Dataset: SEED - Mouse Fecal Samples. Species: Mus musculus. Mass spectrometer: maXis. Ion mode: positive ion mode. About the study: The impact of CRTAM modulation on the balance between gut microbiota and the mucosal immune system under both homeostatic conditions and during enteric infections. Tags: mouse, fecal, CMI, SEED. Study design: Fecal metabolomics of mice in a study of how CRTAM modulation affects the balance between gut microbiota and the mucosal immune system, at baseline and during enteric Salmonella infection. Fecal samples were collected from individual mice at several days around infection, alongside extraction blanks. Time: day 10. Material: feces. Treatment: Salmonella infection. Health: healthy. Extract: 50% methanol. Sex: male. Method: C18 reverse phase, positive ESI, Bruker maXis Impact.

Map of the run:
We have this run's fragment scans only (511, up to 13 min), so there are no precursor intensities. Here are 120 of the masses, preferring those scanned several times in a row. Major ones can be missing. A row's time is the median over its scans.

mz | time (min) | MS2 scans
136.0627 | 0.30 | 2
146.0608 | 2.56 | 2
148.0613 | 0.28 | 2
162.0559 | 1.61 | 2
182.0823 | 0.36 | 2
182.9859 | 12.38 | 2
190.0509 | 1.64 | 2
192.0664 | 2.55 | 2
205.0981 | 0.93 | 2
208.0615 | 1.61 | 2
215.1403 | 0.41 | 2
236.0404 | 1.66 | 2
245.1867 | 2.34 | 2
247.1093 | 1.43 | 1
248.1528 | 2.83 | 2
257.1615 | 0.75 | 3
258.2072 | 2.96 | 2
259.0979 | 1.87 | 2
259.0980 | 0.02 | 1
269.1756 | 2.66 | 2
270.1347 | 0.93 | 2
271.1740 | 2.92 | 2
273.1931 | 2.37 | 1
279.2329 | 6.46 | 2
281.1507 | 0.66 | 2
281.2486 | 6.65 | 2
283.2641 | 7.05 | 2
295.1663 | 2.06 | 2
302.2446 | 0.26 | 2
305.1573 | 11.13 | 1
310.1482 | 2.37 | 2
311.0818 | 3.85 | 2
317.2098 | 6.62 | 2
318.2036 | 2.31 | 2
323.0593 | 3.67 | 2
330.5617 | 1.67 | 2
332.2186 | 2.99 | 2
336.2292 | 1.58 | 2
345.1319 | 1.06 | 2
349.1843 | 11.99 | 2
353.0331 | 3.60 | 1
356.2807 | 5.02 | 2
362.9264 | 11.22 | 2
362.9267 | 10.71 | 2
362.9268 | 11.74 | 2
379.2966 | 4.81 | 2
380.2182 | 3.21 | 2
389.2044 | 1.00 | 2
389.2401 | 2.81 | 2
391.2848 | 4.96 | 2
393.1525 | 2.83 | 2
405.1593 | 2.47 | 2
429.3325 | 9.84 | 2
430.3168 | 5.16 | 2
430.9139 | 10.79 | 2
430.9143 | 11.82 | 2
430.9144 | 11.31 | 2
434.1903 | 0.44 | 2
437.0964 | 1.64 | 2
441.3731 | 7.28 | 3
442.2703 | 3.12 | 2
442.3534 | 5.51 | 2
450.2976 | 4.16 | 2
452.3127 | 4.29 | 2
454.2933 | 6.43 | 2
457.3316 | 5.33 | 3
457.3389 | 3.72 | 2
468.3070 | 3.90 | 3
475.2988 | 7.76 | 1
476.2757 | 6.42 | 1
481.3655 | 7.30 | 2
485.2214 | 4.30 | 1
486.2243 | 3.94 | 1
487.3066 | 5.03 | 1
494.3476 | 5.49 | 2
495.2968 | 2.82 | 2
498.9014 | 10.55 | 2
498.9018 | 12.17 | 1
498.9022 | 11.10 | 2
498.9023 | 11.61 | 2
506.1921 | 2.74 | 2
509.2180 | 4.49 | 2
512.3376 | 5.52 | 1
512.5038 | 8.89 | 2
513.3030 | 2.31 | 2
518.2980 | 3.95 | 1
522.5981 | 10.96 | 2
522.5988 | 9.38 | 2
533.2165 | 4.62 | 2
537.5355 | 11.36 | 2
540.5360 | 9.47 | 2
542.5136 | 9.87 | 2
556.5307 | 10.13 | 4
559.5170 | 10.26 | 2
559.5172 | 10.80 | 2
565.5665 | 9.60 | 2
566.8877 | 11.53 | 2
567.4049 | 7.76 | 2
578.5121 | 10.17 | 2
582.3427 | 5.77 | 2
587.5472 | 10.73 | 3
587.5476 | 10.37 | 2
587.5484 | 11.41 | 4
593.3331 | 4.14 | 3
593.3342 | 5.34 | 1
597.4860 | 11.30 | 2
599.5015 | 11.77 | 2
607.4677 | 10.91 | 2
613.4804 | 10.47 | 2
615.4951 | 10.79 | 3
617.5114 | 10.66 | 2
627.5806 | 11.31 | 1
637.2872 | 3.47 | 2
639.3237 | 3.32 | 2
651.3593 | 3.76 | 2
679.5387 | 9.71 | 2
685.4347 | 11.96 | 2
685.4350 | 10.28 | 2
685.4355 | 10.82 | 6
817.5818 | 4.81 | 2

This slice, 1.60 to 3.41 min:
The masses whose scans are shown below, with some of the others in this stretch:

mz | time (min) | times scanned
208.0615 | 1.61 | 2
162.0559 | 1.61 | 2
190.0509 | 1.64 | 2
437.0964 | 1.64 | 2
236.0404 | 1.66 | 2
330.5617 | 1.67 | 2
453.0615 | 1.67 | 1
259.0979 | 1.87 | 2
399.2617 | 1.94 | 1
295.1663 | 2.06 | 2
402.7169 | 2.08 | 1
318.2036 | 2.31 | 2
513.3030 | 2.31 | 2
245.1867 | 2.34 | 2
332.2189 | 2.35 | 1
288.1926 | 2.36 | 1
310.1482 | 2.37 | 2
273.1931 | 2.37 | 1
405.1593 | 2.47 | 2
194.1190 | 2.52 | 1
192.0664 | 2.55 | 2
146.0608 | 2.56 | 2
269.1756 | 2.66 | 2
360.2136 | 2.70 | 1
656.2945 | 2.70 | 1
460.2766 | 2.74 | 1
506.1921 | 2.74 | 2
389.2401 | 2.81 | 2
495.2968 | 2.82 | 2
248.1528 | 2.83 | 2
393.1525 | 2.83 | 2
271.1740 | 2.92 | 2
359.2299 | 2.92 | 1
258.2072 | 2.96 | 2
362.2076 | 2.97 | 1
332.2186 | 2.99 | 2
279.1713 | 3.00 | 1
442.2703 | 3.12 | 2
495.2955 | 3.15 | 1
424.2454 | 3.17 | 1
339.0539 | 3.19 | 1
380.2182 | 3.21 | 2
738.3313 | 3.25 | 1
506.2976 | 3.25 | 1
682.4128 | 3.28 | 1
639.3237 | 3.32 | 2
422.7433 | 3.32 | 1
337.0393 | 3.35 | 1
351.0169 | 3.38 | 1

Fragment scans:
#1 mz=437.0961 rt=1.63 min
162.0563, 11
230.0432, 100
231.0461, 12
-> Best ion formula, uncertain: C20H18N2NaO8+. (p = 0.87).
Annotated peaks:
230.0432 = C10H9NNaO4+
162.0563 = C9H8NO2+

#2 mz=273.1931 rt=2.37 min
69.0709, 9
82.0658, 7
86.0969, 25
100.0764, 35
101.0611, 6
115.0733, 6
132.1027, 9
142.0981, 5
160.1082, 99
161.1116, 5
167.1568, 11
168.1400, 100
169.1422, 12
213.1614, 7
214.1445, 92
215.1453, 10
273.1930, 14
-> C12H25N4O3+; most likely C12H24N4O3 as [M+H]+. No structure assigned. (p = 0.98). Class: Carboxylic acids and derivatives.
Candidates for C12H24N4O3 [M+H]+, with the chance of each:
CCC(C)C(NC(=O)CCCCNC(=N)N)C(=O)O (in silico): 0.18
CC(C)CC(NC(=O)CCCCNC(=N)N)C(=O)O (in silico): 0.04
none of these: 0.78
Annotated peaks:
273.1930 = C12H25N4O3+ (precursor)
214.1445 = C11H20NO3+
213.1614 = C11H21N2O2+
168.1400 = C10H18NO+
160.1082 = C6H14N3O2+
142.0981 = C6H12N3O+
132.1027 = C6H14NO2+
101.0611 = C5H9O2+
100.0764 = C5H10NO+
86.0969 = C5H12N+
82.0658 = C5H8N+
69.0709 = C5H9+

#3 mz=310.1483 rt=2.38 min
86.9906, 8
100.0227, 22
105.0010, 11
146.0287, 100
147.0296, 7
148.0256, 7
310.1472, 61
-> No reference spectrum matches. Ranked ion formulas (unconfirmed): C16H24NO3S+ 0.83. The first would be C16H23NO3S as [M+H]+. If C16H24NO3S+: peaks explained: 146.0287 C5H8NO2S+, 105.0010 C3H5O2S+, 100.0227 C4H6NS+, 86.9906 C3H3OS+.

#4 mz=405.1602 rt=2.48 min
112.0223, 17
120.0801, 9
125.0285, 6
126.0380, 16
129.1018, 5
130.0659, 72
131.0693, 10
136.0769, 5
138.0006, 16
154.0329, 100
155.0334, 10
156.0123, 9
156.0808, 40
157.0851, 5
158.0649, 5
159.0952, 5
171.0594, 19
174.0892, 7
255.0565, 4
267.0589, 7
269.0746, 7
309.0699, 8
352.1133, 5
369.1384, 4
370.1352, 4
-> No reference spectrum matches. Ranked ion formulas (unconfirmed): C19H25N4O4S+ 0.35. Small ions: 130.0659 C9H8N+. Possible markers: 130.0659 (indole methylene).

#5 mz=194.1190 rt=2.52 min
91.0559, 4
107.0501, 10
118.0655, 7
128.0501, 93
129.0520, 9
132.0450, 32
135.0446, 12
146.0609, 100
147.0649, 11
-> Composition C11H16NO2+; not identified further. (p = 0.99).
Annotated peaks:
146.0609 = C9H8NO+
135.0446 = C8H7O2+
132.0450 = C8H6NO+
128.0501 = C9H6N+
118.0655 = C8H8N+
107.0501 = C7H7O+
91.0559 = C7H7+

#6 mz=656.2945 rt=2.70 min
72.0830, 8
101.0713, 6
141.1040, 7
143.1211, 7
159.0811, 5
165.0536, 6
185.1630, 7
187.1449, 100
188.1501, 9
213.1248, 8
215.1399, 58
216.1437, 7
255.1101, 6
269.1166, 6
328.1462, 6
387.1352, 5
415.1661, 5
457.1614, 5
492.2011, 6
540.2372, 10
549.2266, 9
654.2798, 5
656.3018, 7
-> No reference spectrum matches. No confident formula. Small ions: 141.1040 C7H13N2O+, 101.0713 C4H9N2O+.

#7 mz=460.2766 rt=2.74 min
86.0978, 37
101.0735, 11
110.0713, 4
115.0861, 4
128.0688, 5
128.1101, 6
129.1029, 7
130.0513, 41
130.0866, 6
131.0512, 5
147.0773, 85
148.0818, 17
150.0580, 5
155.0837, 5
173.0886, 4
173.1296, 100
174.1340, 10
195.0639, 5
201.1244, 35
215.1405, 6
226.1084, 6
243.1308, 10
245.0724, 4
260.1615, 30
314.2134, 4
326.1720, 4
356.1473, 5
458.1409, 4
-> C20H38N5O7+; most likely C20H37N5O7 as [M+H]+. No structure assigned. (p = 0.95).
Annotated peaks:
326.1720 = C15H24N3O5+
260.1615 = C11H22N3O4+
245.0724 = C16H9N2O+
243.1308 = C6H19N4O6+
226.1084 = C11H16NO4+
215.1405 = C10H19N2O3+
201.1244 = C9H17N2O3+
173.1296 = C8H17N2O2+
147.0773 = C5H11N2O3+
130.0866 = C6H12NO2+
130.0513 = C5H8NO3+
129.1029 = C6H13N2O+
110.0713 = C5H8N3+
86.0978 = C5H12N+

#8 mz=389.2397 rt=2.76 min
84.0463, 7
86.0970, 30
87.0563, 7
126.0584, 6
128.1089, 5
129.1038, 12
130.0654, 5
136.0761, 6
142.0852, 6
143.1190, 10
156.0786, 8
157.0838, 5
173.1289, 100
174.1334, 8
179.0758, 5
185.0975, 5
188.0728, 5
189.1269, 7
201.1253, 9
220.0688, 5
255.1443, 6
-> Best ion formula, uncertain: C17H33N4O6+. (p = 0.69).
Annotated peaks:
201.1253 = C9H17N2O3+
188.0728 = C11H10NO2+
185.0975 = C13H13O+
173.1289 = C8H17N2O2+
156.0786 = C6H10N3O2+
143.1190 = C7H15N2O+
136.0761 = C8H10NO+
130.0654 = C9H8N+
129.1038 = C6H13N2O+
128.1089 = C7H14NO+
87.0563 = C3H7N2O+
86.0970 = C5H12N+

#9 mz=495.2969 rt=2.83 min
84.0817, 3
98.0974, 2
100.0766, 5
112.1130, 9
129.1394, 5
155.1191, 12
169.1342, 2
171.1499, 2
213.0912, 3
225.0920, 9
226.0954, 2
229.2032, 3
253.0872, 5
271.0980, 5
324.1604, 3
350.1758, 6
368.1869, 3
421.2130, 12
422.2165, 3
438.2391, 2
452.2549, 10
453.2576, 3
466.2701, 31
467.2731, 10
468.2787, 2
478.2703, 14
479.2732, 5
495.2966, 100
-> C28H39N4O4+; most likely C28H38N4O4 as [M+H]+. No structure assigned. (p = 0.77). Class: Macrolactams.
Candidates for C28H38N4O4 [M+H]+, with the chance of each:
O=C1CC2NCCCNCCCCN(CCCN1)C(=O)CCc1ccc(O)c(c1)Oc1ccc2cc1 (in silico): 0.17
none of these: 0.83
Annotated peaks:
495.2966 = C28H39N4O4+ (precursor)
478.2703 = C28H36N3O4+
466.2701 = C27H36N3O4+
452.2549 = C26H34N3O4+
438.2391 = C25H32N3O4+
421.2130 = C25H29N2O4+
368.1869 = C22H26NO4+
324.1604 = C20H22NO3+
253.0872 = C16H13O3+
229.2032 = C11H25N4O+
225.0920 = C15H13O2+
171.1499 = C9H19N2O+
169.1342 = C9H17N2O+
155.1191 = C8H15N2O+
129.1394 = C7H17N2+
112.1130 = C7H14N+
100.0766 = C5H10NO+
98.0974 = C6H12N+
84.0817 = C5H10N+

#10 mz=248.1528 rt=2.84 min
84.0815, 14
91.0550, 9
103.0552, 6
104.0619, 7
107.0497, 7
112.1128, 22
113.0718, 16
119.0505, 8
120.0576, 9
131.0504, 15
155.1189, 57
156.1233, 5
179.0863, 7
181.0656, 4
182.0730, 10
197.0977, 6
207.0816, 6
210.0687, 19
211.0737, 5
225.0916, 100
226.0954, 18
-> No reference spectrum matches. No confident formula. Small ions: 113.0718 C5H9N2O+, 112.1128 C7H14N+, 84.0815 C5H10N+.

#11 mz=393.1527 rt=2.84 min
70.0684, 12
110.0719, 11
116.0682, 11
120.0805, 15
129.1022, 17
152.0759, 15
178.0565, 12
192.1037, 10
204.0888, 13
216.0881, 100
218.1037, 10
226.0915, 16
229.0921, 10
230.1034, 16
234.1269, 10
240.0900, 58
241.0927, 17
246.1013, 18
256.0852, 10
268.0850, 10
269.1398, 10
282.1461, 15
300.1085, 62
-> Tentatively COC(=O)NC(C(=O)OC)C(O)Cc1c(C)nc2n(C)c3nc[nH]c3c(=O)n12 (C16H20N6O6, [M+H]+). (p = 0.51).
Candidates for C16H20N6O6 [M+H]+, with the chance of each:
COC(=O)NC(C(=O)OC)C(O)Cc1c(C)nc2n(C)c3nc[nH]c3c(=O)n12: 0.51
none of these: 0.49
Annotated peaks:
300.1085 = C11H16N4O6+•
282.1461 = C13H20N3O4+
256.0852 = C12H10N5O2+
246.1013 = C11H12N5O2+
240.0900 = C12H10N5O+
230.1034 = C10H16NO5+
192.1037 = C11H14NO2+
129.1022 = C6H13N2O+
120.0805 = C8H10N+
110.0719 = C5H8N3+

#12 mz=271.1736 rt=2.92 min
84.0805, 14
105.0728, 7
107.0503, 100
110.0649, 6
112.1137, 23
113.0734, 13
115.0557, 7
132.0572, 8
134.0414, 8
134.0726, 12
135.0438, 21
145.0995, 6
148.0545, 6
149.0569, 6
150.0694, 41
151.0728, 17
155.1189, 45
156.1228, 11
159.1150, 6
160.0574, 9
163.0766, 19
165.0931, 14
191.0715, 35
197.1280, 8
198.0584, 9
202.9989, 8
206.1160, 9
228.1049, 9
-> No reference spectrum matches. No confident formula. Small ions: 84.0805 C5H10N+.

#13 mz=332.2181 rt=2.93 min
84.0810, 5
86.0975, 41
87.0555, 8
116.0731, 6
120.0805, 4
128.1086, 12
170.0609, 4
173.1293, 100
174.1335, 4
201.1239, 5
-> C15H30N3O5+; most likely C15H29N3O5 as [M+H]+. No structure assigned. (p = 0.97). Class: Carboxylic acids and derivatives.
Candidates for C15H29N3O5 [M+H]+, with the chance of each:
Ser-Ile-Ile, CCC(C)C(NC(=O)C(NC(=O)C(N)CO)C(C)CC)C(=O)O: 0.16
Ser-Ile-Leu, CCC(C)C(NC(=O)C(N)CO)C(=O)NC(CC(C)C)C(=O)O: 0.10
Ser-Leu-Leu, CC(C)CC(NC(=O)C(CC(C)C)NC(=O)C(N)CO)C(=O)O: 0.04
Ser-Leu-Ile, CCC(C)C(NC(=O)C(CC(C)C)NC(=O)C(N)CO)C(=O)O: 0.04
none of these: 0.66
Annotated peaks:
201.1239 = C9H17N2O3+
173.1293 = C8H17N2O2+
170.0609 = C11H8NO+
128.1086 = C7H14NO+
120.0805 = C8H10N+
87.0555 = C3H7N2O+
86.0975 = C5H12N+
84.0810 = C5H10N+

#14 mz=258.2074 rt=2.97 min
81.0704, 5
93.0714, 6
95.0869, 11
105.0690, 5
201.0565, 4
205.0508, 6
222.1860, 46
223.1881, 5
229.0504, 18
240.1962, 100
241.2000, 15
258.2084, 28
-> C14H28NO3+; most likely C14H27NO3 as [M+H]+. No structure assigned. This scan alone may not settle the call. (p = 0.87).
Candidates for C14H27NO3 [M+H]+, with the chance of each:
CC1NC(CCCCCCCC(=O)O)CCC1O: 0.11
none of these: 0.89
Annotated peaks:
258.2084 = C14H28NO3+ (precursor)
240.1962 = C14H26NO2+
222.1860 = C14H24NO+
95.0869 = C7H11+
93.0714 = C7H9+
81.0704 = C6H9+

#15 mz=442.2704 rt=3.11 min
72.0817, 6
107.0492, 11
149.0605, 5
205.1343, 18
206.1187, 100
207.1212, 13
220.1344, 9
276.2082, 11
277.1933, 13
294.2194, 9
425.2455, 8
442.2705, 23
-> C25H36N3O4+; most likely C25H35N3O4 as [M+H]+. No structure assigned. (p = 0.87). Class: Phenols.
Candidates for C25H35N3O4 [M+H]+, with the chance of each:
NCCCCN(CCCNC(=O)CCc1ccc(O)cc1)C(=O)CCc1ccc(O)cc1 (in silico): 0.11
O=C(CCc1ccc(O)cc1)NCCCCNCCCNC(=O)CCc1ccc(O)cc1 (in silico): 0.05
none of these: 0.84
Annotated peaks:
442.2705 = C25H36N3O4+ (precursor)
425.2455 = C25H33N2O4+
294.2194 = C16H28N3O2+
277.1933 = C16H25N2O2+
276.2082 = C16H26N3O+
220.1344 = C13H18NO2+
206.1187 = C12H16NO2+
205.1343 = C12H17N2O+
149.0605 = C9H9O2+
107.0492 = C7H7O+
72.0817 = C4H10N+

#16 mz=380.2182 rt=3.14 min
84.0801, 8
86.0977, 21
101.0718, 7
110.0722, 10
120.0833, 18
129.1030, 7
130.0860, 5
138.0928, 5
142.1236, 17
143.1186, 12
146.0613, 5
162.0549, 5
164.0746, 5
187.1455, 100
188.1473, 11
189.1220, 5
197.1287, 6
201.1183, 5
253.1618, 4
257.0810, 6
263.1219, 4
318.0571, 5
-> [M+H]+ of C19H29N3O5; a weak lead is Thr-Ile-Phe, CCC(C)C(NC(=O)C(N)C(C)O)C(=O)NC(Cc1ccccc1)C(=O)O or something close to it. (p = 0.52). Class: Polypeptides.
Candidates for C19H29N3O5 [M+H]+, with the chance of each:
Thr-Ile-Phe, CCC(C)C(NC(=O)C(N)C(C)O)C(=O)NC(Cc1ccccc1)C(=O)O: 0.08
Ile-Thr-Phe, CCC(C)C(N)C(=O)NC(C(=O)NC(Cc1ccccc1)C(=O)O)C(C)O: 0.05
Leu-Thr-Phe, CC(C)CC(N)C(=O)NC(C(=O)NC(Cc1ccccc1)C(=O)O)C(C)O: 0.04
Thr-Leu-Phe, CC(C)CC(NC(=O)C(N)C(C)O)C(=O)NC(Cc1ccccc1)C(=O)O: 0.04
none of these: 0.79
Annotated peaks:
253.1618 = C18H21O+
197.1287 = C10H17N2O2+
187.1455 = C9H19N2O2+
162.0549 = C9H8NO2+
146.0613 = C9H8NO+
143.1186 = C7H15N2O+
142.1236 = C8H16NO+
138.0928 = C8H12NO+
130.0860 = C6H12NO2+
129.1030 = C6H13N2O+
110.0722 = C5H8N3+
101.0718 = C4H9N2O+
86.0977 = C5H12N+

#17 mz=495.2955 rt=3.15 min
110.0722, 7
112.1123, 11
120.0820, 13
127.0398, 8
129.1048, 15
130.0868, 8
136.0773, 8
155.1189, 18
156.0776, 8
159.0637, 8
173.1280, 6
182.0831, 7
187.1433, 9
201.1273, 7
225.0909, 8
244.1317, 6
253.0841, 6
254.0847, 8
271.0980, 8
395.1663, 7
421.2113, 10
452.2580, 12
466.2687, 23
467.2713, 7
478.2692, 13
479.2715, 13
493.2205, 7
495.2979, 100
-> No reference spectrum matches. No confident formula. Losses from the precursor: NH3 to 478.2692. Small ions: 136.0773 C8H10NO+, 120.0820 C8H10N+, 112.1123 C7H14N+. Possible markers: 136.0773 (tyrosine immonium), 120.0820 (phenylalanine immonium).

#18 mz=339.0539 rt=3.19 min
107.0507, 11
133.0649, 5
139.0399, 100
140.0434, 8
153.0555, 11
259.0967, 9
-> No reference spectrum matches. Ranked ion formulas (unconfirmed): C15H15O7S+ 0.60. If C15H15O7S+: assigned product ions: 259.0967 C15H15O4+, 153.0555 C8H9O3+, 139.0399 C7H7O3+, 133.0649 C9H9O+, 107.0507 C7H7O+.

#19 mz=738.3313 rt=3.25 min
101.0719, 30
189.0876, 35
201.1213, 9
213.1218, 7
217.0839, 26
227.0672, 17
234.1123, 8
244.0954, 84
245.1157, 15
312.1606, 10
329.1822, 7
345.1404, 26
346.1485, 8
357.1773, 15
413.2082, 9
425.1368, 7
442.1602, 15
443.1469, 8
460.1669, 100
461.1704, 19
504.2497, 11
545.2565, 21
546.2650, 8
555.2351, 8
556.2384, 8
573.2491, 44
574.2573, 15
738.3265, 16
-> C32H48N7O13+; most likely C32H47N7O13 as [M+H]+. No structure assigned. (p = 0.83).
Candidates for C32H47N7O13 [M+H]+, with the chance of each:
CCC(C)C(NC(=O)C(CC(=O)O)NC(=O)C(CCC(N)=O)NC(=O)C(CCC(=O)O)NC(=O)C(N)CO)C(=O)NC(Cc1ccccc1)C(=O)O (in silico): 0.13
none of these: 0.87
Annotated peaks:
738.3265 = C32H48N7O13+ (precursor)
556.2384 = C22H34N7O10+
460.1669 = C12H26N7O12+
425.1368 = C22H21N2O7+
234.1123 = C9H12N7O+
227.0672 = C9H11N2O5+
213.1218 = C5H17N4O5+
189.0876 = C7H13N2O4+
101.0719 = C4H9N2O+

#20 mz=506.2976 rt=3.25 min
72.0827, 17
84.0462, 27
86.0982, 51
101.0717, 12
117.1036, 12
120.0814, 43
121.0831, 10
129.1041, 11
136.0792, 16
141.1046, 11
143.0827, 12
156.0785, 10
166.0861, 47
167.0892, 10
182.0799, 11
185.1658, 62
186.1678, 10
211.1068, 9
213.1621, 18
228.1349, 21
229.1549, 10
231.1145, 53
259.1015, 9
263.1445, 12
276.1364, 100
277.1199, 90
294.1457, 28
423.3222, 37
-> C25H40N5O6+; most likely C25H39N5O6 as [M+H]+. No structure assigned. (p = 0.93). Class: Polypeptides.
Candidates for C25H39N5O6 [M+H]+, with the chance of each:
CCC(C)C(N)C(=O)NC(C(=O)NC(CCC(N)=O)C(=O)NC(Cc1ccccc1)C(=O)O)C(C)C (in silico): 0.20
none of these: 0.80
Annotated peaks:
294.1457 = C14H20N3O4+
277.1199 = C14H17N2O4+
276.1364 = C14H18N3O3+
263.1445 = C19H19O+
231.1145 = C13H15N2O2+
228.1349 = C10H18N3O3+
213.1621 = C11H21N2O2+
185.1658 = C10H21N2O+
166.0861 = C7H10N4O+•
156.0785 = C6H10N3O2+
143.0827 = C6H11N2O2+
129.1041 = C6H13N2O+
120.0814 = C8H10N+
117.1036 = C5H13N2O+
101.0717 = C4H9N2O+

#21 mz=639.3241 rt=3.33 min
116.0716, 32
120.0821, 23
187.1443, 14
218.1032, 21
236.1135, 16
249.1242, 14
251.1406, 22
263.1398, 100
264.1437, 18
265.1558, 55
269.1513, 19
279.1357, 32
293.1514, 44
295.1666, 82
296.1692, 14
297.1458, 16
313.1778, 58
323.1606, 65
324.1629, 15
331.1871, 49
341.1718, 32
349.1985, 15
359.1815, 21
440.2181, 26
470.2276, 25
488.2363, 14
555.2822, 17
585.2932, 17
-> Best ion formula, uncertain: C30H47N4O11+. (p = 0.64).
Candidates for C30H46N4O11 [M+H]+, with the chance of each:
CC(C)CC(NC(=O)C(NCC(=O)C(O)C(O)C(O)CO)C(C)O)C(=O)NC(Cc1ccccc1)C(=O)N1CCCC1C(=O)O (in silico): 0.14
none of these: 0.86
Annotated peaks:
341.1718 = C16H25N2O6+
331.1871 = C15H27N2O6+
323.1606 = C16H23N2O5+
313.1778 = C15H25N2O5+
297.1458 = C14H21N2O5+
295.1666 = C15H23N2O4+
293.1514 = C15H21N2O4+
279.1357 = C14H19N2O4+
269.1513 = C13H21N2O4+
265.1558 = C14H21N2O3+
263.1398 = C14H19N2O3+
251.1406 = C13H19N2O3+
249.1242 = C13H17N2O3+
236.1135 = C9H18NO6+
218.1032 = C9H16NO5+
187.1443 = C9H19N2O2+
120.0821 = C8H10N+
116.0716 = C5H10NO2+

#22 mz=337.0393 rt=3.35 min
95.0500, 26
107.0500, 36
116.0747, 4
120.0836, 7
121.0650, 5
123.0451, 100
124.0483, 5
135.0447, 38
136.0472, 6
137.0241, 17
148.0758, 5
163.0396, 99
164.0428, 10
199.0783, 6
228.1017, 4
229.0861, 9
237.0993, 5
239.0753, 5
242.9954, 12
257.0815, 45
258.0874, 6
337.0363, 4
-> C15H13O7S+; most likely C15H12O7S as [M+H]+. No structure assigned. (p = 0.94).
Candidates for C15H12O7S [M+H]+, with the chance of each:
O=C1c2ccc(O)cc2OCC1c1ccc(OS(=O)(=O)O)cc1 (in silico): 0.09
O=C1c2ccc(OS(=O)(=O)O)cc2OCC1c1ccc(O)cc1 (in silico): 0.06
none of these: 0.85
Annotated peaks:
337.0363 = C15H13O7S+ (precursor)
257.0815 = C15H13O4+
229.0861 = C14H13O3+
163.0396 = C9H7O3+
137.0241 = C7H5O3+
135.0447 = C8H7O2+
123.0451 = C7H7O2+
121.0650 = C8H9O+
107.0500 = C7H7O+
95.0500 = C6H7O+

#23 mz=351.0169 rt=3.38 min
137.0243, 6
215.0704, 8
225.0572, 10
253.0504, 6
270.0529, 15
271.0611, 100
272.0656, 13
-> C15H11O8S+; most likely C15H10O8S as [M+H]+. No structure assigned. (p = 0.96).
Annotated peaks:
271.0611 = C15H11O5+
270.0529 = C15H10O5+•
253.0504 = C15H9O4+
225.0572 = C14H9O3+
215.0704 = C13H11O3+
137.0243 = C7H5O3+

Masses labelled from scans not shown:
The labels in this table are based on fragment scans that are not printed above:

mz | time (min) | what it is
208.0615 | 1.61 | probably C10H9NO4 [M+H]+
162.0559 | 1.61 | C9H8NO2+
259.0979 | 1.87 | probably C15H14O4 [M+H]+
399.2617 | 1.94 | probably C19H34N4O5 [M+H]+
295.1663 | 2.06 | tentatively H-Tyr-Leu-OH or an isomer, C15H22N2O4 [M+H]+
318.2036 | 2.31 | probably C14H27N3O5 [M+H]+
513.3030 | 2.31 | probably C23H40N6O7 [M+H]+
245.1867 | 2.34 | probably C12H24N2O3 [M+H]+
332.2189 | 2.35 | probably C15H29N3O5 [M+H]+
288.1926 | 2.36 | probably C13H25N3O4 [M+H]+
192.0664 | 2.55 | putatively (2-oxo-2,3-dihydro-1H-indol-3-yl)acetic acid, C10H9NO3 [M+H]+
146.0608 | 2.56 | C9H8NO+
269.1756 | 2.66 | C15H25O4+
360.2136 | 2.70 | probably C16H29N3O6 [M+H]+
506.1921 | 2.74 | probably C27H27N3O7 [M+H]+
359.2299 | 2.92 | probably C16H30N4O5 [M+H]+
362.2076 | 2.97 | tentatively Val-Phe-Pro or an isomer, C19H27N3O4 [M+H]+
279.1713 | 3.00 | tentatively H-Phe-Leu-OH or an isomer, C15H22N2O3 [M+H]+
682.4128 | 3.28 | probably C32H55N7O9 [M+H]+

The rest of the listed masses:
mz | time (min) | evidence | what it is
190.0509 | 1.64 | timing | probably [M+H-H2O]+ of the molecule that gives 208.0615 (C10H9NO4)
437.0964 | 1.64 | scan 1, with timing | probably [2M+Na]+ of the molecule that gives 208.0615 (C10H9NO4)
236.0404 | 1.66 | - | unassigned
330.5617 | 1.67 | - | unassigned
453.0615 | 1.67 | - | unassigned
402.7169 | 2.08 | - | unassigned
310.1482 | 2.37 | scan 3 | unassigned
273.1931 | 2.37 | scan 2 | probably C12H24N4O3 [M+H]+
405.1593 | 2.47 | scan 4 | unassigned
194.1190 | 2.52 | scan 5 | C11H16NO2+
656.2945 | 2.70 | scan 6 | unassigned
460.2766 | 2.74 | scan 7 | probably C20H37N5O7 [M+H]+
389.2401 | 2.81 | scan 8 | tentatively C17H33N4O6+
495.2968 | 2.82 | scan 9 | probably C28H38N4O4 [M+H]+
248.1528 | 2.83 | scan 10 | unassigned
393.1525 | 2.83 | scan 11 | tentatively COC(=O)NC(C(=O)OC)C(O)Cc1c(C)nc2n(C)c3nc[nH]c3c(=O)n12, C16H20N6O6 [M+H]+
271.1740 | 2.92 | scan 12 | unassigned
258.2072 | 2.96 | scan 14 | probably C14H27NO3 [M+H]+
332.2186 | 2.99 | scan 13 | probably C15H29N3O5 [M+H]+
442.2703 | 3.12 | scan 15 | probably C25H35N3O4 [M+H]+
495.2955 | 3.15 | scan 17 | unassigned
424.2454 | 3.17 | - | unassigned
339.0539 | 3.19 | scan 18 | unassigned
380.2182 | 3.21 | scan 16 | tentatively Thr-Ile-Phe or an isomer, C19H29N3O5 [M+H]+
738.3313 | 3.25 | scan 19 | probably C32H47N7O13 [M+H]+
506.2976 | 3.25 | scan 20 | probably C25H39N5O6 [M+H]+
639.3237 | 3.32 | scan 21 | tentatively C30H47N4O11+
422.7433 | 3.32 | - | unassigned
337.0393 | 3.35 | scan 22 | probably C15H12O7S [M+H]+
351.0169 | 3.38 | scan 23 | probably C15H10O8S [M+H]+

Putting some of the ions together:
- At 1.61 min, 3 masses probably come from one molecule, C10H9NO4: 208.0615 [M+H]+, 190.0509 [M+H-H2O]+ and 437.0964 [2M+Na]+.